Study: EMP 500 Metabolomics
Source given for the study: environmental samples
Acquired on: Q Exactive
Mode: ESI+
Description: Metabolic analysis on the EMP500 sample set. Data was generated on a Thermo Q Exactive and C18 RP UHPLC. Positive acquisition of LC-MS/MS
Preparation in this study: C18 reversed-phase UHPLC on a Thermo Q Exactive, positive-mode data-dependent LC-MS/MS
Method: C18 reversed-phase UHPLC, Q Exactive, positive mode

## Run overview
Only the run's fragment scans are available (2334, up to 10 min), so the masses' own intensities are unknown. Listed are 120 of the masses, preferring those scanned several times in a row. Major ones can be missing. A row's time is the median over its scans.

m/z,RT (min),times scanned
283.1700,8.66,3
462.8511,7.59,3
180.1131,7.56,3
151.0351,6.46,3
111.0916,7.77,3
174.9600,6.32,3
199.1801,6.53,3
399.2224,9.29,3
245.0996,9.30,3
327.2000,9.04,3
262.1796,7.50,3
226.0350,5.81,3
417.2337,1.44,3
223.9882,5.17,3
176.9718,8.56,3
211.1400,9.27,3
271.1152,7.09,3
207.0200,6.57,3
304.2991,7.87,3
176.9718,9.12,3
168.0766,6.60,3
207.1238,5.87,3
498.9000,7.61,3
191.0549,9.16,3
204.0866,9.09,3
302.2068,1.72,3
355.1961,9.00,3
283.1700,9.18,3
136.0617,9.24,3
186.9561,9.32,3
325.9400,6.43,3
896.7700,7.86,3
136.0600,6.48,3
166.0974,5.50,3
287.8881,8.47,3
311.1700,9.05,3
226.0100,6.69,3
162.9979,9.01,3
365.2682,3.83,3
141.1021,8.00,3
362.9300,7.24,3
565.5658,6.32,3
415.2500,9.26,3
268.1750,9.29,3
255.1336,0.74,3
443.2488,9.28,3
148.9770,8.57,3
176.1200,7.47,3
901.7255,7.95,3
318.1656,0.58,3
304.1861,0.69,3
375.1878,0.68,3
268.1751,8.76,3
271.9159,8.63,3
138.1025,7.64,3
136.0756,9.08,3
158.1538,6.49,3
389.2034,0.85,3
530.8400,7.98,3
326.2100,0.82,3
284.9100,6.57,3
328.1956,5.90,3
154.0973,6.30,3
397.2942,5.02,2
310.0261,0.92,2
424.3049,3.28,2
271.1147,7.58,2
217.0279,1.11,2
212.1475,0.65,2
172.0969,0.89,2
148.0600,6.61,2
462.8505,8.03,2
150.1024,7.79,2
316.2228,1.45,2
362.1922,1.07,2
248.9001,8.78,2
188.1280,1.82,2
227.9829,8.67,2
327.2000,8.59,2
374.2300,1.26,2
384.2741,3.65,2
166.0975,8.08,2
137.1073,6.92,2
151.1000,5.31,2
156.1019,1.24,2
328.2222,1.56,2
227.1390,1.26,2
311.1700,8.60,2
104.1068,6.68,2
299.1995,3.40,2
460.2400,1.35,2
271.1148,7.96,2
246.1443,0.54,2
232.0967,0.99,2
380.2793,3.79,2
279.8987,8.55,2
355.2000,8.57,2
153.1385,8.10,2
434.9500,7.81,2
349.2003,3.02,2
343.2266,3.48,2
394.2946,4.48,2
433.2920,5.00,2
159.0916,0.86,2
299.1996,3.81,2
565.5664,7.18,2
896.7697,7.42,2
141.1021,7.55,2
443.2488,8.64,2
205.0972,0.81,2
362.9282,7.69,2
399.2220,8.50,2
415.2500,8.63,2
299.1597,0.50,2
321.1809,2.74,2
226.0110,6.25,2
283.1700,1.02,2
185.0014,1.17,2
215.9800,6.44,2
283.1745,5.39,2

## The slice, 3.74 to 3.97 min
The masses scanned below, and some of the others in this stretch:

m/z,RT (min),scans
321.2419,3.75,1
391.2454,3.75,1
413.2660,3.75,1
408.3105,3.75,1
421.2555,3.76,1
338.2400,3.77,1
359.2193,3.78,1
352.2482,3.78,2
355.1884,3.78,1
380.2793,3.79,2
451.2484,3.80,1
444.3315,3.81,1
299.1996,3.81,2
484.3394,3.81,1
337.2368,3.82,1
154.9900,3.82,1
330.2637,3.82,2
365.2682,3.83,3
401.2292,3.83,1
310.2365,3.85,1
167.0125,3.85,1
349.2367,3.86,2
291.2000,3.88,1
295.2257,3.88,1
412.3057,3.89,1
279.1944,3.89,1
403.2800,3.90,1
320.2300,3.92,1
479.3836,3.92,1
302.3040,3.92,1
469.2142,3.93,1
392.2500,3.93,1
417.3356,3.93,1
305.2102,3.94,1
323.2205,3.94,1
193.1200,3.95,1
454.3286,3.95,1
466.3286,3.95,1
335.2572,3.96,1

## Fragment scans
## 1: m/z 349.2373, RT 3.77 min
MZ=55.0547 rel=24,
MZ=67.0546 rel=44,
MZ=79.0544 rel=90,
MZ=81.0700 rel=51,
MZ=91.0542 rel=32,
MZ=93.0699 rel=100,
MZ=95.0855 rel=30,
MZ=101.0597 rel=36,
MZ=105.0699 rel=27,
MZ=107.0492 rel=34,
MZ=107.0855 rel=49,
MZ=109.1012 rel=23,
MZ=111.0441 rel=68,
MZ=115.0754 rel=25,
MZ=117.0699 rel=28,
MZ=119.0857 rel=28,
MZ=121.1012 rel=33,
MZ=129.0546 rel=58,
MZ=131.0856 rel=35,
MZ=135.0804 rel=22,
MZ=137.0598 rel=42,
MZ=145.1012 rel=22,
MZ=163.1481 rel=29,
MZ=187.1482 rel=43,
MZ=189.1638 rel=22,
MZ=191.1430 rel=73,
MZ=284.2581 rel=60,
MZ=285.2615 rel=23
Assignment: The ion is C21H33O4+. (p = 1.00).
Peak assignments: 191.1430 = C13H19O+; 189.1638 = C14H21+; 187.1482 = C14H19+; 163.1481 = C12H19+; 145.1012 = C11H13+; 137.0598 = C8H9O2+; 135.0804 = C9H11O+; 131.0856 = C10H11+; 129.0546 = C6H9O3+; 121.1012 = C9H13+; 119.0857 = C9H11+; 117.0699 = C9H9+; 115.0754 = C6H11O2+; 111.0441 = C6H7O2+; 109.1012 = C8H13+; 107.0855 = C8H11+; 107.0492 = C7H7O+; 105.0699 = C8H9+; 101.0597 = C5H9O2+; 95.0855 = C7H11+; 93.0699 = C7H9+; 91.0542 = C7H7+; 81.0700 = C6H9+; 79.0544 = C6H7+; 67.0546 = C5H7+; 55.0547 = C4H7+

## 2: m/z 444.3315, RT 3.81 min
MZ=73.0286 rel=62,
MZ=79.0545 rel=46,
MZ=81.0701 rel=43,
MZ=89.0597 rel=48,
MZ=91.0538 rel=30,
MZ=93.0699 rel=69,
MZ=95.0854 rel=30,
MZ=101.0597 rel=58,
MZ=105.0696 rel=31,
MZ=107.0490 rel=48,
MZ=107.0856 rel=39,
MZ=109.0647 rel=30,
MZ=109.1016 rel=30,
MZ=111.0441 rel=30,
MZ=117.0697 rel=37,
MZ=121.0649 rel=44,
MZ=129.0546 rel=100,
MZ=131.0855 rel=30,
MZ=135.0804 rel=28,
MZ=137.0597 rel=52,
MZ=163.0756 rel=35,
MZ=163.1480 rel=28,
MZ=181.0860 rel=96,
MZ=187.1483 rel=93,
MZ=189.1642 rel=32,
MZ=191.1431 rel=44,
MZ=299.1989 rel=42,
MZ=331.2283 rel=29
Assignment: Ion C24H46NO6+, likely [M+NH4]+ of C24H42O6; structure open. (p = 0.76).
Peak assignments: 331.2283 = C21H31O3+; 191.1431 = C13H19O+; 189.1642 = C14H21+; 187.1483 = C14H19+; 181.0860 = C10H13O3+; 163.1480 = C12H19+; 163.0756 = C10H11O2+; 137.0597 = C8H9O2+; 135.0804 = C9H11O+; 131.0855 = C10H11+; 129.0546 = C6H9O3+; 121.0649 = C8H9O+; 117.0697 = C9H9+; 111.0441 = C6H7O2+; 109.1016 = C8H13+; 109.0647 = C7H9O+; 107.0856 = C8H11+; 107.0490 = C7H7O+; 105.0696 = C8H9+; 101.0597 = C5H9O2+; 95.0854 = C7H11+; 93.0699 = C7H9+; 91.0538 = C7H7+; 81.0701 = C6H9+; 79.0545 = C6H7+; 73.0286 = C3H5O2+

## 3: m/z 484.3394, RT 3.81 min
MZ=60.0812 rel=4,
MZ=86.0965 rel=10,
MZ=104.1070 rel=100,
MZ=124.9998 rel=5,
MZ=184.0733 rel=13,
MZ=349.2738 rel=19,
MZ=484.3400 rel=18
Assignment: Ion C23H51NO7P+, likely [M+H]+ of C23H50NO7P; structure open. (p = 0.78).
Peak assignments: 484.3400 = precursor; 349.2738 = C22H37O3+; 184.0733 = C5H15NO4P+; 124.9998 = C2H6O4P+; 104.1070 = C5H14NO+; 86.0965 = C5H12N+

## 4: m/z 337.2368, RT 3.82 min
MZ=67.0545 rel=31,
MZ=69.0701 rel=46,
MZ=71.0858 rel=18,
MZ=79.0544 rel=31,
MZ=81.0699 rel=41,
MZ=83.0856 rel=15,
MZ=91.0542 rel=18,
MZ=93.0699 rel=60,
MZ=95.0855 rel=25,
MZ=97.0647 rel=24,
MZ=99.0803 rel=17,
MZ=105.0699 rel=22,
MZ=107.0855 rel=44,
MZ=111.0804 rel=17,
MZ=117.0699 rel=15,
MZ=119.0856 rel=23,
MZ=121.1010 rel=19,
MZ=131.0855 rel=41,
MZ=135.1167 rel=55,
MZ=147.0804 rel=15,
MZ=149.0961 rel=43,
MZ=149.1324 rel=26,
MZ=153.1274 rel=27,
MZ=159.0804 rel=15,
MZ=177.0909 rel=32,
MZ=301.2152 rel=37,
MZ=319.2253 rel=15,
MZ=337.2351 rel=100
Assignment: The ion is C20H33O4+. This scan alone may not settle the call. (p = 0.98).
Peak assignments: 337.2351 = precursor; 319.2253 = C20H31O3+ loss of H2O; 301.2152 = C20H29O2+ loss of 2 H2O; 177.0909 = C11H13O2+; 159.0804 = C11H11O+; 153.1274 = C10H17O+; 149.1324 = C11H17+; 149.0961 = C10H13O+; 147.0804 = C10H11O+; 135.1167 = C10H15+; 131.0855 = C10H11+; 121.1010 = C9H13+; 119.0856 = C9H11+; 117.0699 = C9H9+; 111.0804 = C7H11O+; 107.0855 = C8H11+; 105.0699 = C8H9+; 99.0803 = C6H11O+; 97.0647 = C6H9O+; 95.0855 = C7H11+; 93.0699 = C7H9+; 91.0542 = C7H7+; 83.0856 = C6H11+; 81.0699 = C6H9+; 79.0544 = C6H7+; 71.0858 = C5H11+; 69.0701 = C5H9+; 67.0545 = C5H7+

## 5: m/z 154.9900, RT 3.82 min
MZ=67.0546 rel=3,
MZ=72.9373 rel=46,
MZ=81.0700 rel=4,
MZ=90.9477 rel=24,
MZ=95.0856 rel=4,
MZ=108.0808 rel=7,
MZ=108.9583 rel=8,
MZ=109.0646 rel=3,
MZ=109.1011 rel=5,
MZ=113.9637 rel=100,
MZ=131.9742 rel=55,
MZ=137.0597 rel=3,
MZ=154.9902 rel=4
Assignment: Reads as inorganic or metal-containing ion. (p = 0.80)

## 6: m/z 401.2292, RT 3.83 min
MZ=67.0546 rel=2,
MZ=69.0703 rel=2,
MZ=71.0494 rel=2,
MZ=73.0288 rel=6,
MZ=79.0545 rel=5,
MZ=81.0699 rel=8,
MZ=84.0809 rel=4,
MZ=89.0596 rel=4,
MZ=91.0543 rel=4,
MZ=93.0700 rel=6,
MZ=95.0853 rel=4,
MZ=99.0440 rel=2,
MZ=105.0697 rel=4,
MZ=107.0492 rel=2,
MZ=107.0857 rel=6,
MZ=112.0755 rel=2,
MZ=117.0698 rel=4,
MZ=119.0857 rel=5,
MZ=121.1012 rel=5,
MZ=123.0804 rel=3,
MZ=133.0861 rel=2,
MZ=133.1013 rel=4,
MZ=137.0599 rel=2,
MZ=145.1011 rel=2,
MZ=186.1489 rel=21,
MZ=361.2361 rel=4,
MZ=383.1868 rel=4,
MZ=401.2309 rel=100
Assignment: Small ions: 145.1011 C11H13+, 133.1013 C10H13+, 133.0861 C6H13O3+, 121.1012 C9H13+, 119.0857 C9H11+, 117.0698 C9H9+, 107.0857 C8H11+, 107.0492 C7H7O+, 105.0697 C8H9+, 99.0440 C5H7O2+, 95.0853 C7H11+, 93.0700 C7H9+, 91.0543 C7H7+, 89.0596 C4H9O2+, 84.0809 C5H10N+, 81.0699 C6H9+, 79.0545 C6H7+, 73.0288 C3H5O2+, 71.0494 C4H7O+, 69.0703 C5H9+, 67.0546 C5H7+. Often a marker: 91.0543 (benzyl or tropylium), 89.0596 (polyethylene glycol unit), 84.0809 (lysine or pipecolate immonium); isomers are possible.

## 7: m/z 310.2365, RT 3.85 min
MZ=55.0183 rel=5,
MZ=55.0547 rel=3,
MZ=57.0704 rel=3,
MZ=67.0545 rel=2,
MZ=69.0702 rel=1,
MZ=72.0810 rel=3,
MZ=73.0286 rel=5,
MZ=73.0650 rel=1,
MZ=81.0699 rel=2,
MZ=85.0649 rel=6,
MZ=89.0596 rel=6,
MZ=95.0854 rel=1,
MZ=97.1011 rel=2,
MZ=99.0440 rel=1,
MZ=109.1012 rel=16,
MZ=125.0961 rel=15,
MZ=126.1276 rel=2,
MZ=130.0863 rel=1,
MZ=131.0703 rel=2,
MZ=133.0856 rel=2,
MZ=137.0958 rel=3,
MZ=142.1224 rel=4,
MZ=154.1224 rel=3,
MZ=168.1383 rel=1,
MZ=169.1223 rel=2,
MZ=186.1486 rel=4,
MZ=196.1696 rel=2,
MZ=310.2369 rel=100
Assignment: Ion formula probably C18H32NO3+. This scan alone may not settle the call. (p = 0.76).
Peak assignments: 310.2369 = precursor; 196.1696 = C12H22NO+; 186.1486 = C10H20NO2+; 169.1223 = C10H17O2+; 168.1383 = C10H18NO+; 154.1224 = C9H16NO+; 137.0958 = C9H13O+; 131.0703 = C6H11O3+; 125.0961 = C8H13O+; 109.1012 = C8H13+; 99.0440 = C5H7O2+; 97.1011 = C7H13+; 95.0854 = C7H11+; 85.0649 = C5H9O+; 81.0699 = C6H9+; 73.0650 = C4H9O+; 73.0286 = C3H5O2+; 69.0702 = C5H9+; 67.0545 = C5H7+; 57.0704 = C4H9+; 55.0547 = C4H7+; 55.0183 = C3H3O+

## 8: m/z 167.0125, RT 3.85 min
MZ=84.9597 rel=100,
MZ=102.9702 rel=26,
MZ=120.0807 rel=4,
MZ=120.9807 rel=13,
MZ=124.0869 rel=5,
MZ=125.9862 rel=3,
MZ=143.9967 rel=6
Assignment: Reads as inorganic or metal-containing ion. (p = 0.80)

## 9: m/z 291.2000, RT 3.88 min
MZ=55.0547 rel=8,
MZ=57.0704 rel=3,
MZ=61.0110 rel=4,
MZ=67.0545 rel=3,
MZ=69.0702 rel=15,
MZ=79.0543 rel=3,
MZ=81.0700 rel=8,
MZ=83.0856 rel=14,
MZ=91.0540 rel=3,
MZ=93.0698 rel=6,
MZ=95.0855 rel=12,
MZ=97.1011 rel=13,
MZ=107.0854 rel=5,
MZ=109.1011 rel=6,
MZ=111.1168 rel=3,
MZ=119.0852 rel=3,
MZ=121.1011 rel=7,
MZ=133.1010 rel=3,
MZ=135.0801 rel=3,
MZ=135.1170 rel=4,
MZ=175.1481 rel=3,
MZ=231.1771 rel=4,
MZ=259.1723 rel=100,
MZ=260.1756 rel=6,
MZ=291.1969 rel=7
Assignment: Candidate ion formulas, none certain: C15H31O3S+ 0.10. Small ions: 97.1011 C7H13+, 83.0856 C6H11+, 81.0700 C6H9+, 69.0702 C5H9+, 55.0547 C4H7+.

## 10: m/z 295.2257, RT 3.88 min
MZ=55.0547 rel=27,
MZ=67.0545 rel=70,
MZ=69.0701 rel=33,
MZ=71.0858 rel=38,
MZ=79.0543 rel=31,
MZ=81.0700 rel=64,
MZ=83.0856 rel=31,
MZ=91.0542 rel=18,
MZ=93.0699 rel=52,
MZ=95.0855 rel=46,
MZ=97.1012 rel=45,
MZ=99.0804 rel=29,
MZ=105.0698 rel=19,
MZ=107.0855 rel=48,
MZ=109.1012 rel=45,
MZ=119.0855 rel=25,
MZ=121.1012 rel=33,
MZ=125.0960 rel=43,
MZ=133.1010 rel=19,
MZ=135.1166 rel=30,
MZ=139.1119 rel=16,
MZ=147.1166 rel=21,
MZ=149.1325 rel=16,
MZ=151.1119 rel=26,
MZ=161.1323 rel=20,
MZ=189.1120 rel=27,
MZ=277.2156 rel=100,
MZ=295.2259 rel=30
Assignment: A weak lead: FA 18:3;O, C18H30O3, [M+H]+. (p = 0.55).
Peak assignments: 295.2259 = precursor; 277.2156 = C18H29O2+ loss of H2O; 161.1323 = C12H17+; 151.1119 = C10H15O+; 149.1325 = C11H17+; 147.1166 = C11H15+; 139.1119 = C9H15O+; 135.1166 = C10H15+; 133.1010 = C10H13+; 125.0960 = C8H13O+; 121.1012 = C9H13+; 119.0855 = C9H11+; 109.1012 = C8H13+; 107.0855 = C8H11+; 105.0698 = C8H9+; 99.0804 = C6H11O+; 97.1012 = C7H13+; 95.0855 = C7H11+; 93.0699 = C7H9+; 91.0542 = C7H7+; 83.0856 = C6H11+; 81.0700 = C6H9+; 79.0543 = C6H7+; 71.0858 = C5H11+; 69.0701 = C5H9+; 67.0545 = C5H7+; 55.0547 = C4H7+

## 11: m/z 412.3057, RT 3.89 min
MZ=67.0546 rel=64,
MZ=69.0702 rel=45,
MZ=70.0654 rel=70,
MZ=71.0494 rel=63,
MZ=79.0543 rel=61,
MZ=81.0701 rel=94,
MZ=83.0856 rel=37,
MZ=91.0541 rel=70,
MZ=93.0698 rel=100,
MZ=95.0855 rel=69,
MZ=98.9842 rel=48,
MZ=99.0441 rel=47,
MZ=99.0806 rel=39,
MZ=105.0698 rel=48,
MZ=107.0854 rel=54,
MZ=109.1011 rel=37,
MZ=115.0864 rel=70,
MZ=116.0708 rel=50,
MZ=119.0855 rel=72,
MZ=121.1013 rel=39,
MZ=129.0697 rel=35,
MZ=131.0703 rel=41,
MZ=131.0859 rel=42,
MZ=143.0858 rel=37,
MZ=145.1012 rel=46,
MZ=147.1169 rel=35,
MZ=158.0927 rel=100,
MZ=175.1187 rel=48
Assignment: Ion formula probably C23H42NO5+. (p = 0.86).
Peak assignments: 147.1169 = C11H15+; 145.1012 = C11H13+; 143.0858 = C11H11+; 131.0859 = C10H11+; 131.0703 = C6H11O3+; 129.0697 = C10H9+; 121.1013 = C9H13+; 119.0855 = C9H11+; 116.0708 = C5H10NO2+; 109.1011 = C8H13+; 107.0854 = C8H11+; 105.0698 = C8H9+; 99.0806 = C6H11O+; 99.0441 = C5H7O2+; 95.0855 = C7H11+; 93.0698 = C7H9+; 91.0541 = C7H7+; 83.0856 = C6H11+; 81.0701 = C6H9+; 79.0543 = C6H7+; 71.0494 = C4H7O+; 70.0654 = C4H8N+; 69.0702 = C5H9+; 67.0546 = C5H7+
Ranked candidates for C23H38O5 [M+NH4]+: Gemeprost, CCCCC(C)(C)C(O)C=CC1C(O)CC(=O)C1CCCCC=CC(=O)OC 0.10; none of these 0.90

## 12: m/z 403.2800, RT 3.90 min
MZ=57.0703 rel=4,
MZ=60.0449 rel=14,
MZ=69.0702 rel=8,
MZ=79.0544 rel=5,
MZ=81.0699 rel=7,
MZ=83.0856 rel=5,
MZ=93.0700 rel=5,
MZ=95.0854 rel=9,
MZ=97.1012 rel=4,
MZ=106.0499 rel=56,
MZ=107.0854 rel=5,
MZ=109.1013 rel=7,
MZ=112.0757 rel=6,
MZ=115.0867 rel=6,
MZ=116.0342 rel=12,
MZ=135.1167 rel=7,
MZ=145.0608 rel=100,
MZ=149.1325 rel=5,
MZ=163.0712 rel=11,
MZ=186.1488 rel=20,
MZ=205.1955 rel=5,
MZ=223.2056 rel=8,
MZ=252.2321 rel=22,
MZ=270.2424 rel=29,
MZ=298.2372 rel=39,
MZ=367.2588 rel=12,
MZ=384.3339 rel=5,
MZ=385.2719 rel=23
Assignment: Ion C20H39N2O6+, likely [M+H]+ of C20H38N2O6; structure open. (p = 0.97). Class: Carboxylic acids and derivatives.
Peak assignments: 367.2588 = C20H35N2O4+ loss of 2 H2O; 298.2372 = C17H32NO3+; 270.2424 = C16H32NO2+; 252.2321 = C16H30NO+; 223.2056 = C15H27O+; 205.1955 = C15H25+; 186.1488 = C10H20NO2+; 163.0712 = C5H11N2O4+; 149.1325 = C11H17+; 145.0608 = C5H9N2O3+; 135.1167 = C10H15+; 116.0342 = C4H6NO3+; 115.0867 = C5H11N2O+; 112.0757 = C6H10NO+; 109.1013 = C8H13+; 107.0854 = C8H11+; 106.0499 = C3H8NO3+; 97.1012 = C7H13+; 95.0854 = C7H11+; 93.0700 = C7H9+; 83.0856 = C6H11+; 81.0699 = C6H9+; 79.0544 = C6H7+; 69.0702 = C5H9+; 60.0449 = C2H6NO+; 57.0703 = C4H9+
Ranked candidates for C20H38N2O6 [M+H]+: CC(C)CCCCCCCCCC(O)CC(=O)NCC(=O)NC(CO)C(=O)O (in silico) 0.12; CCCCCCCCCCCCC(O)CC(=O)NCC(=O)NC(CO)C(=O)O (in silico) 0.06; none of these 0.82

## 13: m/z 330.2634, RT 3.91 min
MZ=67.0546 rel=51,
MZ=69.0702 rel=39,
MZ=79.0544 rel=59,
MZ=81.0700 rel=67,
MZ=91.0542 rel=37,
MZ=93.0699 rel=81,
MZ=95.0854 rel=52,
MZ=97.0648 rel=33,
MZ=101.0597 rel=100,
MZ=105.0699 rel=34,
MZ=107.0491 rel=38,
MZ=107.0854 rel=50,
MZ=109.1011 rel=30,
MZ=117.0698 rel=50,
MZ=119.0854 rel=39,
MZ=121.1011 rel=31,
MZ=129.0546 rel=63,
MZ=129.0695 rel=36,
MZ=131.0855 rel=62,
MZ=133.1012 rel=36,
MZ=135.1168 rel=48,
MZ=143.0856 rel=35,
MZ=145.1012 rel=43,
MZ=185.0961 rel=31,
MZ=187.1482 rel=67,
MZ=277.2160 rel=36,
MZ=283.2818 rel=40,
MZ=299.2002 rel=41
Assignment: Ion formula probably C18H36NO4+. (p = 0.86).
Peak assignments: 277.2160 = C18H29O2+ loss of 2 H2O + NH3; 145.1012 = C11H13+; 143.0856 = C11H11+; 135.1168 = C10H15+; 133.1012 = C10H13+; 131.0855 = C10H11+; 129.0695 = C10H9+; 129.0546 = C6H9O3+; 121.1011 = C9H13+; 119.0854 = C9H11+; 117.0698 = C9H9+; 109.1011 = C8H13+; 107.0854 = C8H11+; 107.0491 = C7H7O+; 105.0699 = C8H9+; 101.0597 = C5H9O2+; 97.0648 = C6H9O+; 95.0854 = C7H11+; 93.0699 = C7H9+; 91.0542 = C7H7+; 81.0700 = C6H9+; 79.0544 = C6H7+; 69.0702 = C5H9+; 67.0546 = C5H7+

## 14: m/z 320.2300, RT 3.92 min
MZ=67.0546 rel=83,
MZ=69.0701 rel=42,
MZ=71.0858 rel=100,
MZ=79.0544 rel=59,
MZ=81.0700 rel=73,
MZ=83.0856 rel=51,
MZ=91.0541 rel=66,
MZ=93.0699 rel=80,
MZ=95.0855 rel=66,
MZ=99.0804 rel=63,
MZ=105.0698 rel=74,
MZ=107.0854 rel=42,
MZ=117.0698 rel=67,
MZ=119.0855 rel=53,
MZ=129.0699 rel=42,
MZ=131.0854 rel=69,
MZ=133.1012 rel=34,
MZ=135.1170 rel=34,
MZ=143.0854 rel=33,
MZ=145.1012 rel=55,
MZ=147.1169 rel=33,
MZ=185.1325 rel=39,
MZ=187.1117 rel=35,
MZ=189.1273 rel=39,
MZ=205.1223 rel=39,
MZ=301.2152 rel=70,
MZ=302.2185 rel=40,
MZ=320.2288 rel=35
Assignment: The ion is C20H31O3+. The selected precursor is its M+1 isotope peak. (p = 0.93)

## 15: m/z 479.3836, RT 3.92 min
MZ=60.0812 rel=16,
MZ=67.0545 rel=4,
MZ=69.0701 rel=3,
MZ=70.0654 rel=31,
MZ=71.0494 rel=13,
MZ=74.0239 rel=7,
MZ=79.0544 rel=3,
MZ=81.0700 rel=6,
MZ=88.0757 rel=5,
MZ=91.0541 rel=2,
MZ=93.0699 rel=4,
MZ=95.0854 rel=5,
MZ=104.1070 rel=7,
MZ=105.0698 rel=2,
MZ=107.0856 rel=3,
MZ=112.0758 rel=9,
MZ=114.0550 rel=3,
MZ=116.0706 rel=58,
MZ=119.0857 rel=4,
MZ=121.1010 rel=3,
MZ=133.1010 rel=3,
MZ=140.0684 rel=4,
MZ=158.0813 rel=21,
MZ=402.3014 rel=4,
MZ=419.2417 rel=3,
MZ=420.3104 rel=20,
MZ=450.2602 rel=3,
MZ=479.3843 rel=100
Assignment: Ion formula probably C28H51N2O4+. (p = 0.79). Class: Carboxylic acids and derivatives.
Peak assignments: 479.3843 = precursor; 420.3104 = C25H42NO4+ loss of C3H9N; 402.3014 = C25H40NO3+; 158.0813 = C7H12NO3+; 133.1010 = C10H13+; 121.1010 = C9H13+; 119.0857 = C9H11+; 116.0706 = C5H10NO2+; 114.0550 = C5H8NO2+; 112.0758 = C6H10NO+; 107.0856 = C8H11+; 105.0698 = C8H9+; 104.1070 = C5H14NO+; 95.0854 = C7H11+; 93.0699 = C7H9+; 88.0757 = C4H10NO+; 81.0700 = C6H9+; 79.0544 = C6H7+; 74.0239 = C2H4NO2+; 71.0494 = C4H7O+; 70.0654 = C4H8N+; 69.0701 = C5H9+; 67.0545 = C5H7+; 60.0812 = C3H10N+

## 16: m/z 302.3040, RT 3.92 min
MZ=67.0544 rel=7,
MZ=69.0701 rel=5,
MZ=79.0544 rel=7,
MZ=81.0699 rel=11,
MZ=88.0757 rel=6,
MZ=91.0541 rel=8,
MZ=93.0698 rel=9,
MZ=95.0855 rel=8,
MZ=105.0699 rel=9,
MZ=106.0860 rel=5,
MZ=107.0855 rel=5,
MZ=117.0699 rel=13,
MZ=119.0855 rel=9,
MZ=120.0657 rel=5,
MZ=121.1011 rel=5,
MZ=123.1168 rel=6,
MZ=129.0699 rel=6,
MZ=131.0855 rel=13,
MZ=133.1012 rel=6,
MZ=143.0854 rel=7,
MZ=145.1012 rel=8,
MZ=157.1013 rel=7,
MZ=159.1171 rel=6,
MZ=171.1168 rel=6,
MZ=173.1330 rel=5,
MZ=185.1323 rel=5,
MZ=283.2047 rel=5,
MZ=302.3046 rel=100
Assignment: Ion formula probably C18H40NO2+. This scan alone may not settle the call.

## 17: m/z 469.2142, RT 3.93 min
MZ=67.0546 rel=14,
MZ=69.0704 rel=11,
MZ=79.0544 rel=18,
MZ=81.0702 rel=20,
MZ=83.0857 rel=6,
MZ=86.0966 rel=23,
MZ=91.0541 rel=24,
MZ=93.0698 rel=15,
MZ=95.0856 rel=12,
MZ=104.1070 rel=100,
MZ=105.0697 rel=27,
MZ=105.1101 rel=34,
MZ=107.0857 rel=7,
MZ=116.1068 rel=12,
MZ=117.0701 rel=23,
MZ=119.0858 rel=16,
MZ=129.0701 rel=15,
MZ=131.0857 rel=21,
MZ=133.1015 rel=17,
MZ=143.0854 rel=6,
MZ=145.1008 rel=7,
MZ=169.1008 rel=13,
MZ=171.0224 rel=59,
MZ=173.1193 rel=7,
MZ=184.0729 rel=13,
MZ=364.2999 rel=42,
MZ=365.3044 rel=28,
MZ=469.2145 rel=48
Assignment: Small ions: 169.1008 C13H13+, 145.1008 C11H13+, 143.0854 C11H11+, 133.1015 C10H13+, 131.0857 C10H11+, 129.0701 C10H9+, 119.0858 C9H11+, 117.0701 C9H9+, 107.0857 C8H11+, 105.0697 C8H9+, 104.1070 C5H14NO+, 95.0856 C7H11+, 93.0698 C7H9+, 91.0541 C7H7+, 86.0966 C5H12N+, 83.0857 C6H11+, 81.0702 C6H9+, 79.0544 C6H7+, 69.0704 C5H9+, 67.0546 C5H7+. Often a marker: 104.1070 (choline), 91.0541 (benzyl or tropylium); isomers are possible.

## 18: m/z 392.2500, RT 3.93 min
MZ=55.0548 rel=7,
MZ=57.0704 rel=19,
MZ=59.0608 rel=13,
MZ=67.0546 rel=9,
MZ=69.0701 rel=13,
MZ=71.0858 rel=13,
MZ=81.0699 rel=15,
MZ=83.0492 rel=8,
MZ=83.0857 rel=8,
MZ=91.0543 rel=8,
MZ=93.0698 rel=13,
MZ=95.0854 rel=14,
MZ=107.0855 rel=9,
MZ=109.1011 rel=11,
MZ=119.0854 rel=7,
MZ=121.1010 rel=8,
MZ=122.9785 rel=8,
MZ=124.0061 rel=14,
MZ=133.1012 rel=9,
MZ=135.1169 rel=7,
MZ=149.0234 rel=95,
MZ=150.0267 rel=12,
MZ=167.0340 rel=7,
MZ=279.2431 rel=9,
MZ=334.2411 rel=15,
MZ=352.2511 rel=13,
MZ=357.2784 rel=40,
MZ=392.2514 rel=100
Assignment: Small ions: 135.1169 C10H15+, 133.1012 C10H13+, 121.1010 C9H13+, 119.0854 C9H11+, 109.1011 C8H13+, 107.0855 C8H11+, 95.0854 C7H11+, 93.0698 C7H9+, 91.0543 C7H7+, 83.0857 C6H11+, 83.0492 C5H7O+, 81.0699 C6H9+, 71.0858 C5H11+, 69.0701 C5H9+, 67.0546 C5H7+, 59.0608 C2H7N2+, 57.0704 C4H9+, 55.0548 C4H7+.

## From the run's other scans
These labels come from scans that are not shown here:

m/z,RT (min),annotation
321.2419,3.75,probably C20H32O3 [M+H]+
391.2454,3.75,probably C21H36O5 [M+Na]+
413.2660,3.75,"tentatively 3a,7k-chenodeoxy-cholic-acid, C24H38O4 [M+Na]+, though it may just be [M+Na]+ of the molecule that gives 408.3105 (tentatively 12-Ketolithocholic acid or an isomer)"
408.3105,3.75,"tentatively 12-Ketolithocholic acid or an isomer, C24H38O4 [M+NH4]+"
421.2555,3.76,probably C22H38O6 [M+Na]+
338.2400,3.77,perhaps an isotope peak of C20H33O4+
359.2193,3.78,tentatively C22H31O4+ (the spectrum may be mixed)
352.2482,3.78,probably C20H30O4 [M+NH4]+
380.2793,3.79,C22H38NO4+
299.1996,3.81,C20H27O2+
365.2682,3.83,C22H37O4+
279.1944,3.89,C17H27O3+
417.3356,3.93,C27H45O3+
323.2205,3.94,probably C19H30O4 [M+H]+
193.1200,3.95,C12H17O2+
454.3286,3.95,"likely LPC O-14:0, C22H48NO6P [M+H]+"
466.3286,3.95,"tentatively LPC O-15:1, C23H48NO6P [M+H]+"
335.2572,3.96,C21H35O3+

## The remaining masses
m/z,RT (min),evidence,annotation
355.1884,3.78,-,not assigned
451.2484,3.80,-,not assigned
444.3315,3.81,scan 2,probably C24H42O6 [M+NH4]+
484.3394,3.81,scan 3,probably C23H50NO7P [M+H]+
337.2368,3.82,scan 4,probably C20H33O4+
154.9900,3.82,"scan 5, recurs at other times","probably an inorganic or metal-containing ion (perhaps background, or a peak's tail)"
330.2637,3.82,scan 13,tentatively C18H36NO4+
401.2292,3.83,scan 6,not assigned
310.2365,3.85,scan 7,tentatively C18H32NO3+
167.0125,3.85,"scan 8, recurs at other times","probably an inorganic or metal-containing ion (perhaps background, or a peak's tail)"
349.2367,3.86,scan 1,C21H33O4+
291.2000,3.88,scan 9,not assigned
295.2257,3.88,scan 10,"tentatively FA 18:3;O, C18H30O3 [M+H]+"
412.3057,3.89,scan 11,tentatively C23H42NO5+
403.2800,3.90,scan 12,probably C20H38N2O6 [M+H]+
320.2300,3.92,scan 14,perhaps an isotope peak of C20H31O3+
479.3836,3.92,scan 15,tentatively C28H51N2O4+
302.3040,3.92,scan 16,tentatively C18H40NO2+
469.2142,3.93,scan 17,not assigned
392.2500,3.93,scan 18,not assigned
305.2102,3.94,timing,probably [M+H-H2O]+ of the molecule that gives 323.2205 (C19H30O4)

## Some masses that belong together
- At 3.94 min, 2 masses probably come from one molecule, C19H30O4: 323.2205 [M+H]+ and 305.2102 [M+H-H2O]+.